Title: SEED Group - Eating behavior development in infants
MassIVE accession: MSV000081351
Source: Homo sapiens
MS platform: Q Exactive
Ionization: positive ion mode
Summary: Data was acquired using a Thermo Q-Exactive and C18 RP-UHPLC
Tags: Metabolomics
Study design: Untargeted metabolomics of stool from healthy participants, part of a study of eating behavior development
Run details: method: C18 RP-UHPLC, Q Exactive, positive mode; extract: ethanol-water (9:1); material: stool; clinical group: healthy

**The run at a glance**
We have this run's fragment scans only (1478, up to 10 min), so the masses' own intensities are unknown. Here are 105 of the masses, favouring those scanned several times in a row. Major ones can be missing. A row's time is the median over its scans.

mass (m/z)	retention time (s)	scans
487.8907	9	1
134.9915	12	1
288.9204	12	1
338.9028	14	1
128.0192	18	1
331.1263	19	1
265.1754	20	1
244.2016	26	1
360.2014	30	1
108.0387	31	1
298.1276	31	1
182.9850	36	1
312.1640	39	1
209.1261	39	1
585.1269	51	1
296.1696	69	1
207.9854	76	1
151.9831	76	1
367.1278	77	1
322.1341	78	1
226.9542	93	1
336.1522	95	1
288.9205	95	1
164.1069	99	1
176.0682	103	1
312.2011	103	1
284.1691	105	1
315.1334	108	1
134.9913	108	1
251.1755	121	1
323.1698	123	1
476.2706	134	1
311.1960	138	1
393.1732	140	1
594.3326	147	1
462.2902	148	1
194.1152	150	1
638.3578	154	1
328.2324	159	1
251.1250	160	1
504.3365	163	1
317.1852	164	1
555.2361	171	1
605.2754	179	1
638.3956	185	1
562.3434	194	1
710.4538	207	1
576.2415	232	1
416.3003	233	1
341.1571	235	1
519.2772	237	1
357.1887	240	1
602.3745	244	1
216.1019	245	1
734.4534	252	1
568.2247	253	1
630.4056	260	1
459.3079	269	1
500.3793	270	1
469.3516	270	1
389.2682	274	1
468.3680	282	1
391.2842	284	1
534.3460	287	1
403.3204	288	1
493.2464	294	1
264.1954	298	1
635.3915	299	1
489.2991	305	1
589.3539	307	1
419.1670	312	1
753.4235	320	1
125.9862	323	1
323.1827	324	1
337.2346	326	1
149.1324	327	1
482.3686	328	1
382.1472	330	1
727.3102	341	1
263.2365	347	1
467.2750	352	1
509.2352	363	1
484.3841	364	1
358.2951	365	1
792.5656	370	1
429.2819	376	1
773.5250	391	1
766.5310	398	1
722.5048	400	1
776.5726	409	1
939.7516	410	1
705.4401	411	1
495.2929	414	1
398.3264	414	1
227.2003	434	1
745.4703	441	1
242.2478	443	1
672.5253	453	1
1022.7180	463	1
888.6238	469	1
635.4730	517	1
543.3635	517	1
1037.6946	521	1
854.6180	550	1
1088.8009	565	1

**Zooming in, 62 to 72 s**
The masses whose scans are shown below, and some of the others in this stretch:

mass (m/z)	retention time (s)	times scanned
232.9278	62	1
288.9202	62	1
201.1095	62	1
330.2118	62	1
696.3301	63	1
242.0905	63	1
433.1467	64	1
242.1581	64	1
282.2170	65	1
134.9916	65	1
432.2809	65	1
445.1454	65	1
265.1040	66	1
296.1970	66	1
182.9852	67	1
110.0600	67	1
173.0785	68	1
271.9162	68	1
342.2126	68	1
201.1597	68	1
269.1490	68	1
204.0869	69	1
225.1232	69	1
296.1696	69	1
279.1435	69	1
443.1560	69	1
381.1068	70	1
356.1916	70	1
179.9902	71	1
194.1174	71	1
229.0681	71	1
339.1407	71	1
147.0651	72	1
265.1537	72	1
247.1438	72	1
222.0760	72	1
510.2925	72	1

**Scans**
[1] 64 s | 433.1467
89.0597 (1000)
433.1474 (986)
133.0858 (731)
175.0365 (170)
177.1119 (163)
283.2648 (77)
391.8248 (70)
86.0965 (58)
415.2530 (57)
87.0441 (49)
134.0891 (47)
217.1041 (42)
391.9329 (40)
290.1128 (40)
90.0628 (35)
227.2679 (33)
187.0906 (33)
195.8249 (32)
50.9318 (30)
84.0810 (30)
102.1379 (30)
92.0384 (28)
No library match. No formula scored well. By mass alone: 89.0597 C4H9O2+, 86.0965 C5H12N+. Commonly read as 89.0597 (polyethylene glycol unit), though other structures fit.

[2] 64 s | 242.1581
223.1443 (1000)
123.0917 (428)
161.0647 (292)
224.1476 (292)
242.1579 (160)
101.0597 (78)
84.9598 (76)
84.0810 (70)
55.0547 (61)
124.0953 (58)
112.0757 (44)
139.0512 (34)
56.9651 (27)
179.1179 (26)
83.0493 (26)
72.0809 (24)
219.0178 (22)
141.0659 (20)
Likely formula C12H20N2O3 ([M+H]+, ion C12H21N2O3+). What was isolated is the M+1 isotope of that ion. Confidence 0.71.

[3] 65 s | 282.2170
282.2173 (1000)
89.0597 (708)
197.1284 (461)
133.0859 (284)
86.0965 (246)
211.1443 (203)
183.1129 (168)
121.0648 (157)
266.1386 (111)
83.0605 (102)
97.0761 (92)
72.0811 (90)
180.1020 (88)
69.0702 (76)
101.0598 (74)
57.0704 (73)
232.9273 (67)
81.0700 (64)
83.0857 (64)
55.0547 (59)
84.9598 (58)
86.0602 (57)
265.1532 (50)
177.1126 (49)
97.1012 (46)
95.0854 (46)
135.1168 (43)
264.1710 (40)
Best ion formula, uncertain: C15H28N3O2+. This scan alone may not settle the call. Confidence 0.71.
Peak assignments:
55.0547 = C4H7+
57.0704 = C4H9+
69.0702 = C5H9+
72.0811 = C4H10N+
81.0700 = C6H9+
83.0605 = C4H7N2+ (loss of C11H21NO2)
83.0857 = C6H11+ (loss of C9H17N3O2)
86.0602 = C4H8NO+ (loss of C11H20N2O)
86.0965 = C5H12N+ (loss of C10H16N2O2)
95.0854 = C7H11+ (loss of C8H17N3O2)
97.0761 = C5H9N2+ (loss of C10H19NO2)
97.1012 = C7H13+ (loss of C8H15N3O2)
101.0598 = C5H9O2+ (loss of C10H19N3)
121.0648 = C8H9O+ (loss of C7H19N3O)
135.1168 = C10H15+ (loss of C5H13N3O2)
180.1020 = C10H14NO2+ (loss of C5H14N2)
183.1129 = C9H15N2O2+ (loss of C6H13N)
197.1284 = C10H17N2O2+ (loss of C5H11N)
211.1443 = C11H19N2O2+ (loss of C4H9N)
282.2173 = C15H28N3O2+ precursor

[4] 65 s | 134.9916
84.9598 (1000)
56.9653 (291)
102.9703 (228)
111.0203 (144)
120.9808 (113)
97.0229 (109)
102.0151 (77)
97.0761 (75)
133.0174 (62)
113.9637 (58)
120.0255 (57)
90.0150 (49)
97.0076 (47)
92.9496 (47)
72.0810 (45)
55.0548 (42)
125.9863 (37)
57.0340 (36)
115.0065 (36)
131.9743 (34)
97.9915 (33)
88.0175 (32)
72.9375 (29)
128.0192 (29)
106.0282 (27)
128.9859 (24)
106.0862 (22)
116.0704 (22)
Reads as inorganic or metal-containing ion. This scan alone may not settle the call. Confidence 0.78.

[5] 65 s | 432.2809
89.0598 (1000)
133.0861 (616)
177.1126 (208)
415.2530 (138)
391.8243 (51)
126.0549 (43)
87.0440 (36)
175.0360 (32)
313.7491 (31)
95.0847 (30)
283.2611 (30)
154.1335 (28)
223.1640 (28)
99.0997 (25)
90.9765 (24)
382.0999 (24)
[M+NH4]+ of C18H38O10, probably Nonaethylene glycol, OCCOCCOCCOCCOCCOCCOCCOCCOCCO. Confidence 0.86.
Peak assignments:
89.0598 = C4H9O2+ (piece *CCOCCO)
177.1126 = C8H17O4+ (piece *CCOCCOCCOCCO)
415.2530 = C18H39O10+ (loss of NH3)
Ranked candidates for C18H38O10 [M+NH4]+:
Nonaethylene glycol, OCCOCCOCCOCCOCCOCCOCCOCCOCCO: 86%
something else: 14%

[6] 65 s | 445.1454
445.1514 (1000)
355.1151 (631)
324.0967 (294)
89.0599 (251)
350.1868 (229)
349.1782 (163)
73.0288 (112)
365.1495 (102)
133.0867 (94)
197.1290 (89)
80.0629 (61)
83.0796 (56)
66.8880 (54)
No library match. No formula scored well. By mass alone: 89.0599 C4H9O2+, 73.0288 C3H5O2+. Commonly read as 89.0599 (polyethylene glycol unit), though other structures fit.

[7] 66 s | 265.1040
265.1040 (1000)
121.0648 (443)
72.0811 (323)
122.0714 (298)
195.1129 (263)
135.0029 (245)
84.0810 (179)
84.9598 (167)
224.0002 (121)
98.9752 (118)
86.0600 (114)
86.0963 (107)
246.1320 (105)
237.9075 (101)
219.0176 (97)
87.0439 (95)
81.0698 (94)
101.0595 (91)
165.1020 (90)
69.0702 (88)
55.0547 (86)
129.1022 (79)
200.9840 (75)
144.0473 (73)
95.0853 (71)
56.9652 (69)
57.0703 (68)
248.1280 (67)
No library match. Ranked ion formulas (unconfirmed): C10H13N6O3+ 0.16. By mass alone: 129.1022 C6H13N2O+, 122.0714 C6H8N3+, 121.0648 C8H9O+, 101.0595 C5H9O2+, 95.0853 C7H11+, 87.0439 C4H7O2+, 86.0963 C5H12N+, 86.0600 C4H8NO+, 81.0698 C6H9+, 72.0811 C4H10N+, 69.0702 C5H9+, 57.0703 C4H9+, 55.0547 C4H7+. Commonly read as 86.0963 (leucine or isoleucine immonium), though other structures fit.

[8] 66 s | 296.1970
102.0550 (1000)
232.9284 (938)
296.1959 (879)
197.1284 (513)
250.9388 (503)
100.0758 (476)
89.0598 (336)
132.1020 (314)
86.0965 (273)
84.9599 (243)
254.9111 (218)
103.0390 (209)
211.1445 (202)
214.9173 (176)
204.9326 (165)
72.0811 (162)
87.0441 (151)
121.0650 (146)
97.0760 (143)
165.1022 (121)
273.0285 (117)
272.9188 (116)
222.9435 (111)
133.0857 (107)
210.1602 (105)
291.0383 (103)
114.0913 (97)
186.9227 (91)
Best ion formula, uncertain: C15H26N3O3+. This scan alone may not settle the call. Confidence 0.72.
Peak assignments:
72.0811 = C4H10N+
86.0965 = C5H12N+
87.0441 = C4H7O2+
97.0760 = C5H9N2+ (loss of C10H17NO3)
100.0758 = C5H10NO+ (loss of C10H16N2O2)
102.0550 = C4H8NO2+ (loss of C11H18N2O)
103.0390 = C4H7O3+ (loss of C11H19N3)
114.0913 = C6H12NO+ (loss of C9H14N2O2)
121.0650 = C8H9O+ (loss of C7H17N3O2)
132.1020 = C6H14NO2+ (loss of C9H12N2O)
165.1022 = C9H13N2O+ (loss of C6H13NO2)
197.1284 = C10H17N2O2+ (loss of C5H9NO)
210.1602 = C11H20N3O+ (loss of C4H6O2)
211.1445 = C11H19N2O2+ (loss of C4H7NO)
296.1959 = C15H26N3O3+ precursor

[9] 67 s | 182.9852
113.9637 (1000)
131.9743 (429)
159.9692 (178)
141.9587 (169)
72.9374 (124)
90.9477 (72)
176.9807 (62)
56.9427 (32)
Reads as inorganic or metal-containing ion. Confidence 0.80.

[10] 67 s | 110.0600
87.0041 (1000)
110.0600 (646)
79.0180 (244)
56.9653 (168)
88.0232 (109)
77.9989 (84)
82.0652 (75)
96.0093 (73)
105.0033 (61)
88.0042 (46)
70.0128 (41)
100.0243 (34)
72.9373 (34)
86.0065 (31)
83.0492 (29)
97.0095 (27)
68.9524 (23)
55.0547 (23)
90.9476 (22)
Best ion formula, uncertain: C6H8NO+. This scan alone may not settle the call. Some main peaks are unassigned, so the spectrum may be mixed.

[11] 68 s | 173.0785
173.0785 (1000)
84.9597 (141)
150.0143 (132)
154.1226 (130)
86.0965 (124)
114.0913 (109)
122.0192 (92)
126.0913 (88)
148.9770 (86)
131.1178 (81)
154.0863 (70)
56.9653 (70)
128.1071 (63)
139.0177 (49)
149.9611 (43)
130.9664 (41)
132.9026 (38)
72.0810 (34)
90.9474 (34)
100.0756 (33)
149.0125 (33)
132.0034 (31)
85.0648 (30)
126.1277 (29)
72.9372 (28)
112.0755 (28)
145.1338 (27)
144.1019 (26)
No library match. No formula scored well. By mass alone: 100.0756 C5H10NO+.

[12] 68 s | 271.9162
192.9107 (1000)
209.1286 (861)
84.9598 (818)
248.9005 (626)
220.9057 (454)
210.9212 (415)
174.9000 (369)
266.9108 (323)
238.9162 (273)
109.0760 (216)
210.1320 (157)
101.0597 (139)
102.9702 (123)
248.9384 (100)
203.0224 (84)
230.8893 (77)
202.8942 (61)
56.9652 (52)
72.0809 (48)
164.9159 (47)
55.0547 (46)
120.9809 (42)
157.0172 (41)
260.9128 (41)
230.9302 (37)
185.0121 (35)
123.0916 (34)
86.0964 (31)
Reads as inorganic or metal-containing ion. Confidence 0.80.

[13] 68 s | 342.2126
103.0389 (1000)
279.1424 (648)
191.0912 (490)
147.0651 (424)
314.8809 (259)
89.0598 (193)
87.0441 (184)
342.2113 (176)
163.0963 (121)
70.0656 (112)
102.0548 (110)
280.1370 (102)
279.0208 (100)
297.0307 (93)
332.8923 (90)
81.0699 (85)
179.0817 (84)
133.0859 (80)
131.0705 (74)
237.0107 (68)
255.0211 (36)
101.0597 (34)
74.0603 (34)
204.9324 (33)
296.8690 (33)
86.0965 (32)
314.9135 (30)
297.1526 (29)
Likely formula C14H28O8 ([M+NH4]+, ion C14H32NO8+). Confidence 0.88.
Peak assignments:
81.0699 = C6H9+
87.0441 = C4H7O2+
89.0598 = C4H9O2+
103.0389 = C4H7O3+
131.0705 = C6H11O3+
147.0651 = C6H11O4+
163.0963 = C7H15O4+ (loss of C7H17NO4)
342.2113 = C14H32NO8+ precursor
Ranked candidates for C14H28O8 [M+NH4]+:
CCOC(=O)COCCOCCOCCOCCOCCO: 7%
CCOC(COCCOCCOCCOCC(=O)O)OCC (in silico): 5%
something else: 88%

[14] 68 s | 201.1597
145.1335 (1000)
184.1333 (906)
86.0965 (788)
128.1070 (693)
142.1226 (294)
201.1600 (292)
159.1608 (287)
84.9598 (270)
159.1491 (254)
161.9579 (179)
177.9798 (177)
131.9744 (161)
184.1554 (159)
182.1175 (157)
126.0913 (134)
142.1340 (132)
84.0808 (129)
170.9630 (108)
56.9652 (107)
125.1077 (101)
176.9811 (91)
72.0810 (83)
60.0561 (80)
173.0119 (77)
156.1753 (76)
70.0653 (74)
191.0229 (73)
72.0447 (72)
Likely formula C10H20N2O2 ([M+H]+, ion C10H21N2O2+). Confidence 0.89.
Peak assignments:
70.0653 = C4H8N+ (loss of C6H13NO2)
72.0447 = C3H6NO+ (loss of C7H15NO)
72.0810 = C4H10N+ (loss of C6H11NO2)
84.0808 = C5H10N+ (loss of C5H11NO2)
86.0965 = C5H12N+ (loss of C5H9NO2)
125.1077 = C7H13N2+ (loss of C3H8O2)
126.0913 = C7H12NO+ (loss of C3H9NO)
128.1070 = C7H14NO+ (loss of C3H7NO)
142.1226 = C8H16NO+ (loss of C2H5NO)
145.1335 = C7H17N2O+ (loss of C3H4O)
159.1491 = C8H19N2O+ (loss of C2H2O)
184.1333 = C10H18NO2+ (loss of NH3)
201.1600 = C10H21N2O2+ precursor
Ranked candidates for C10H20N2O2 [M+H]+:
CCC(=O)NCCCCCNC(C)=O (in silico): 11%
something else: 89%

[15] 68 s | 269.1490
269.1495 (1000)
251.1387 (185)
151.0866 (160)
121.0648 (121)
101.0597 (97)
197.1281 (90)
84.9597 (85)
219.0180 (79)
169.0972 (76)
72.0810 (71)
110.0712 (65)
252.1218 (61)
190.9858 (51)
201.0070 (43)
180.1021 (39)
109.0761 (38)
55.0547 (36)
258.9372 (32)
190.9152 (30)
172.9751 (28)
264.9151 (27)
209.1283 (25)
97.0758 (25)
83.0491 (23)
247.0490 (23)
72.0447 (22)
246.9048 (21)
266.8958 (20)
Likely formula C13H20N2O4 ([M+H]+, ion C13H21N2O4+). Confidence 0.77.
Peak assignments:
55.0547 = C4H7+
72.0447 = C3H6NO+ (loss of C10H15NO3)
72.0810 = C4H10N+ (loss of C9H11NO4)
83.0491 = C5H7O+ (loss of C8H14N2O3)
97.0758 = C5H9N2+ (loss of C8H12O4)
101.0597 = C5H9O2+ (loss of C8H12N2O2)
109.0761 = C6H9N2+ (loss of C7H12O4)
121.0648 = C8H9O+ (loss of C5H12N2O3)
151.0866 = C8H11N2O+ (loss of C5H10O3)
169.0972 = C8H13N2O2+ (loss of C5H8O2)
180.1021 = C10H14NO2+ (loss of C3H7NO2)
197.1281 = C10H17N2O2+ (loss of C3H4O2)
209.1283 = C11H17N2O2+ (loss of C2H4O2)
251.1387 = C13H19N2O3+ (loss of H2O)
252.1218 = C13H18NO4+ (loss of NH3)
269.1495 = C13H21N2O4+ precursor

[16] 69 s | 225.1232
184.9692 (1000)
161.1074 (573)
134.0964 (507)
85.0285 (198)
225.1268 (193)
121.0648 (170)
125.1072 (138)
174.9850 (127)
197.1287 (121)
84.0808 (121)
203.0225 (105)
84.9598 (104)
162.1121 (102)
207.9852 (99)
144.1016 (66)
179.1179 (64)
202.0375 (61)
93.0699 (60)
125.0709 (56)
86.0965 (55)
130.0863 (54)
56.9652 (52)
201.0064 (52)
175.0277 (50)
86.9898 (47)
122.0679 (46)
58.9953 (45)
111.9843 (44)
Best ion formula, uncertain: C11H17N2O3+. Confidence 0.59.
Peak assignments:
84.0808 = C5H10N+ (loss of C6H7NO3)
85.0285 = C4H5O2+ (loss of C7H12N2O)
86.0965 = C5H12N+ (loss of C6H5NO3)
93.0699 = C7H9+ (loss of C4H8N2O3)
121.0648 = C8H9O+ (loss of C3H8N2O2)
125.0709 = C6H9N2O+ (loss of C5H8O2)
125.1072 = C7H13N2+ (loss of C4H4O3)
130.0863 = C6H12NO2+ (loss of C5H5NO)
134.0964 = C9H12N+ (loss of C2H5NO3)
144.1016 = C7H14NO2+ (loss of C4H3NO)
161.1074 = C10H13N2+ (loss of CH2O2 + H2O)
179.1179 = C10H15N2O+ (loss of CH2O2)
197.1287 = C10H17N2O2+ (loss of CO)

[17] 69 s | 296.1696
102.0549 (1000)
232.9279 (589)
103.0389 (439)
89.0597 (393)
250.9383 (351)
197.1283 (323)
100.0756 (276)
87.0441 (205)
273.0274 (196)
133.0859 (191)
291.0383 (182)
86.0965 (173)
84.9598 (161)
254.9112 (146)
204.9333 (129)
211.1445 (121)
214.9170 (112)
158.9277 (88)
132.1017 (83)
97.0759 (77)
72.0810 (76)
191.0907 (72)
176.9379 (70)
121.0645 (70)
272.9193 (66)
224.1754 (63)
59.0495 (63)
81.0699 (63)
Likely formula C12H25NO7 ([M+H]+, ion C12H26NO7+). Confidence 0.87.
Peak assignments:
59.0495 = C3H7O+
72.0810 = C4H10N+
81.0699 = C6H9+
86.0965 = C5H12N+
87.0441 = C4H7O2+
89.0597 = C4H9O2+
100.0756 = C5H10NO+ (loss of C7H16O6)
102.0549 = C4H8NO2+ (loss of C8H18O5)
103.0389 = C4H7O3+ (loss of C8H19NO4)
121.0645 = C8H9O+
132.1017 = C6H14NO2+ (loss of C6H12O5)
191.0907 = C8H15O5+ (loss of C4H11NO2)
Ranked candidates for C12H25NO7 [M+H]+:
NC(=O)COCCOCCOCCOCCOCCO: 19%
NCC(=O)OCCOCCOCCOCCOCCO (in silico): 6%
something else: 75%

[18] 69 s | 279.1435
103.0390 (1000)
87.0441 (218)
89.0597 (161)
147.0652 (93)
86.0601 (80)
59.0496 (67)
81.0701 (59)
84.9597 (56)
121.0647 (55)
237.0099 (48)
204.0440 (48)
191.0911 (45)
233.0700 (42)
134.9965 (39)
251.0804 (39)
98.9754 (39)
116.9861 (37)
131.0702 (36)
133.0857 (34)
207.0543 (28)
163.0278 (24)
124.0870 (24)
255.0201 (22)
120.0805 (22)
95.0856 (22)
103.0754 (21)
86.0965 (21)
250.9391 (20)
Likely formula C12H22O7 ([M+H]+, ion C12H23O7+). This scan alone may not settle the call. Confidence 0.72.
Peak assignments:
59.0496 = C3H7O+
81.0701 = C6H9+ (loss of C6H14O7)
87.0441 = C4H7O2+ (loss of C8H16O5)
89.0597 = C4H9O2+ (loss of C8H14O5)
103.0390 = C4H7O3+ (loss of C8H16O4)
121.0647 = C8H9O+
147.0652 = C6H11O4+ (loss of C6H12O3)
191.0911 = C8H15O5+ (loss of C4H8O2)

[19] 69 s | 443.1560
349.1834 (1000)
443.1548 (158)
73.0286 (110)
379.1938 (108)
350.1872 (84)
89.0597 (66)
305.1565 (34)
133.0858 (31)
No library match. No formula scored well. By mass alone: 89.0597 C4H9O2+, 73.0286 C3H5O2+.

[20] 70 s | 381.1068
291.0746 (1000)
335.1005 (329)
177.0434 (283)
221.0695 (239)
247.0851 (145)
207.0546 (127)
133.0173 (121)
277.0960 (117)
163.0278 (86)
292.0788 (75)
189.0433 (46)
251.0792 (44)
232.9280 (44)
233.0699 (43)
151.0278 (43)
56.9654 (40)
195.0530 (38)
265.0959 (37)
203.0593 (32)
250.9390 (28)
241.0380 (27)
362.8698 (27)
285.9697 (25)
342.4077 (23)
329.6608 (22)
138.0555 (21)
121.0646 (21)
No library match. Ranked ion formulas (unconfirmed): C12H21N4O8S+ 0.50. If right, neutral C12H20N4O8S, [M+H]+. Under C12H21N4O8S+: assigned product ions: 335.1005 C11H19N4O6S+, 291.0746 C9H15N4O5S+, 277.0960 C9H17N4O4S+, 247.0851 C8H15N4O3S+, 233.0699 C7H13N4O3S+, 221.0695 C6H13N4O3S+, 207.0546 C5H11N4O3S+, 189.0433 C5H9N4O2S+, 177.0434 C4H9N4O2S+. Losses from the precursor: CH2O2 to 335.1005.

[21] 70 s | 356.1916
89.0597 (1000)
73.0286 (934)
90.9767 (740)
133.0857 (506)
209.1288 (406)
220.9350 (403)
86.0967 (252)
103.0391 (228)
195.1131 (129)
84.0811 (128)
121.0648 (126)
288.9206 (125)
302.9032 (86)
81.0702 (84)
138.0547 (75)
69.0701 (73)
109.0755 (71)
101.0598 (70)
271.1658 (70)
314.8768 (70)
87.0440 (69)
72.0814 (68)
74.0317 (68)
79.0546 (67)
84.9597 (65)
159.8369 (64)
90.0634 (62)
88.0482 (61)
Best ion formula, uncertain: C14H30NO9+. Confidence 0.68.
Peak assignments:
69.0701 = C5H9+
73.0286 = C3H5O2+
79.0546 = C6H7+
81.0702 = C6H9+
87.0440 = C4H7O2+
89.0597 = C4H9O2+
101.0598 = C5H9O2+
103.0391 = C4H7O3+
121.0648 = C8H9O+

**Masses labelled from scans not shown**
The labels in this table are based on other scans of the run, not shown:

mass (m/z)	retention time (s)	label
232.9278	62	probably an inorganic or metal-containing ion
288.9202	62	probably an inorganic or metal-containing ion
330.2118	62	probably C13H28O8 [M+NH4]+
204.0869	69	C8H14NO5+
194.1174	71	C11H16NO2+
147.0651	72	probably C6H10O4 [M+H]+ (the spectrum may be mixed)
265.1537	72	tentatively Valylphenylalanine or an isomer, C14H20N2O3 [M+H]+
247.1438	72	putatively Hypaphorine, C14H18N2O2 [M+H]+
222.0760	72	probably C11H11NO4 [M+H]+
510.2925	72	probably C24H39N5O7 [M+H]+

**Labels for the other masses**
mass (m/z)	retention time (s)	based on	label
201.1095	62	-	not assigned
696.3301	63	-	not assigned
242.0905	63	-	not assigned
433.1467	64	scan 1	not assigned
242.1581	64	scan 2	perhaps an isotope peak of C12H21N2O3+
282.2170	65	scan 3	tentatively C15H28N3O2+
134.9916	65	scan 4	probably an inorganic or metal-containing ion
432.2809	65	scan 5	likely Nonaethylene glycol, C18H38O10 [M+NH4]+, usually a lab contaminant
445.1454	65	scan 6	not assigned
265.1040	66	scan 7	not assigned
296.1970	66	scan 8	tentatively C15H26N3O3+
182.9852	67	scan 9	probably an inorganic or metal-containing ion
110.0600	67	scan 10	tentatively C6H8NO+ (the spectrum may be mixed)
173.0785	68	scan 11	not assigned
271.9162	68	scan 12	probably an inorganic or metal-containing ion
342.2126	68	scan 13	probably C14H28O8 [M+NH4]+
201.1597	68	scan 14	probably C10H20N2O2 [M+H]+
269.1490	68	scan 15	probably C13H20N2O4 [M+H]+
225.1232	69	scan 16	tentatively C11H17N2O3+
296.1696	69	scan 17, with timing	probably [M+NH4]+ of the molecule that gives 279.1435 (C12H22O7)
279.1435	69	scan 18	probably C12H22O7 [M+H]+
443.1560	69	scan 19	not assigned
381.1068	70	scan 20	not assigned
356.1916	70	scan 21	tentatively C14H30NO9+
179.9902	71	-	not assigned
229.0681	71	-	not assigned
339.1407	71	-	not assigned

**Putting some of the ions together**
- At 69 s, 2 masses probably come from one molecule, C12H22O7: 279.1435 [M+H]+ and 296.1696 [M+NH4]+.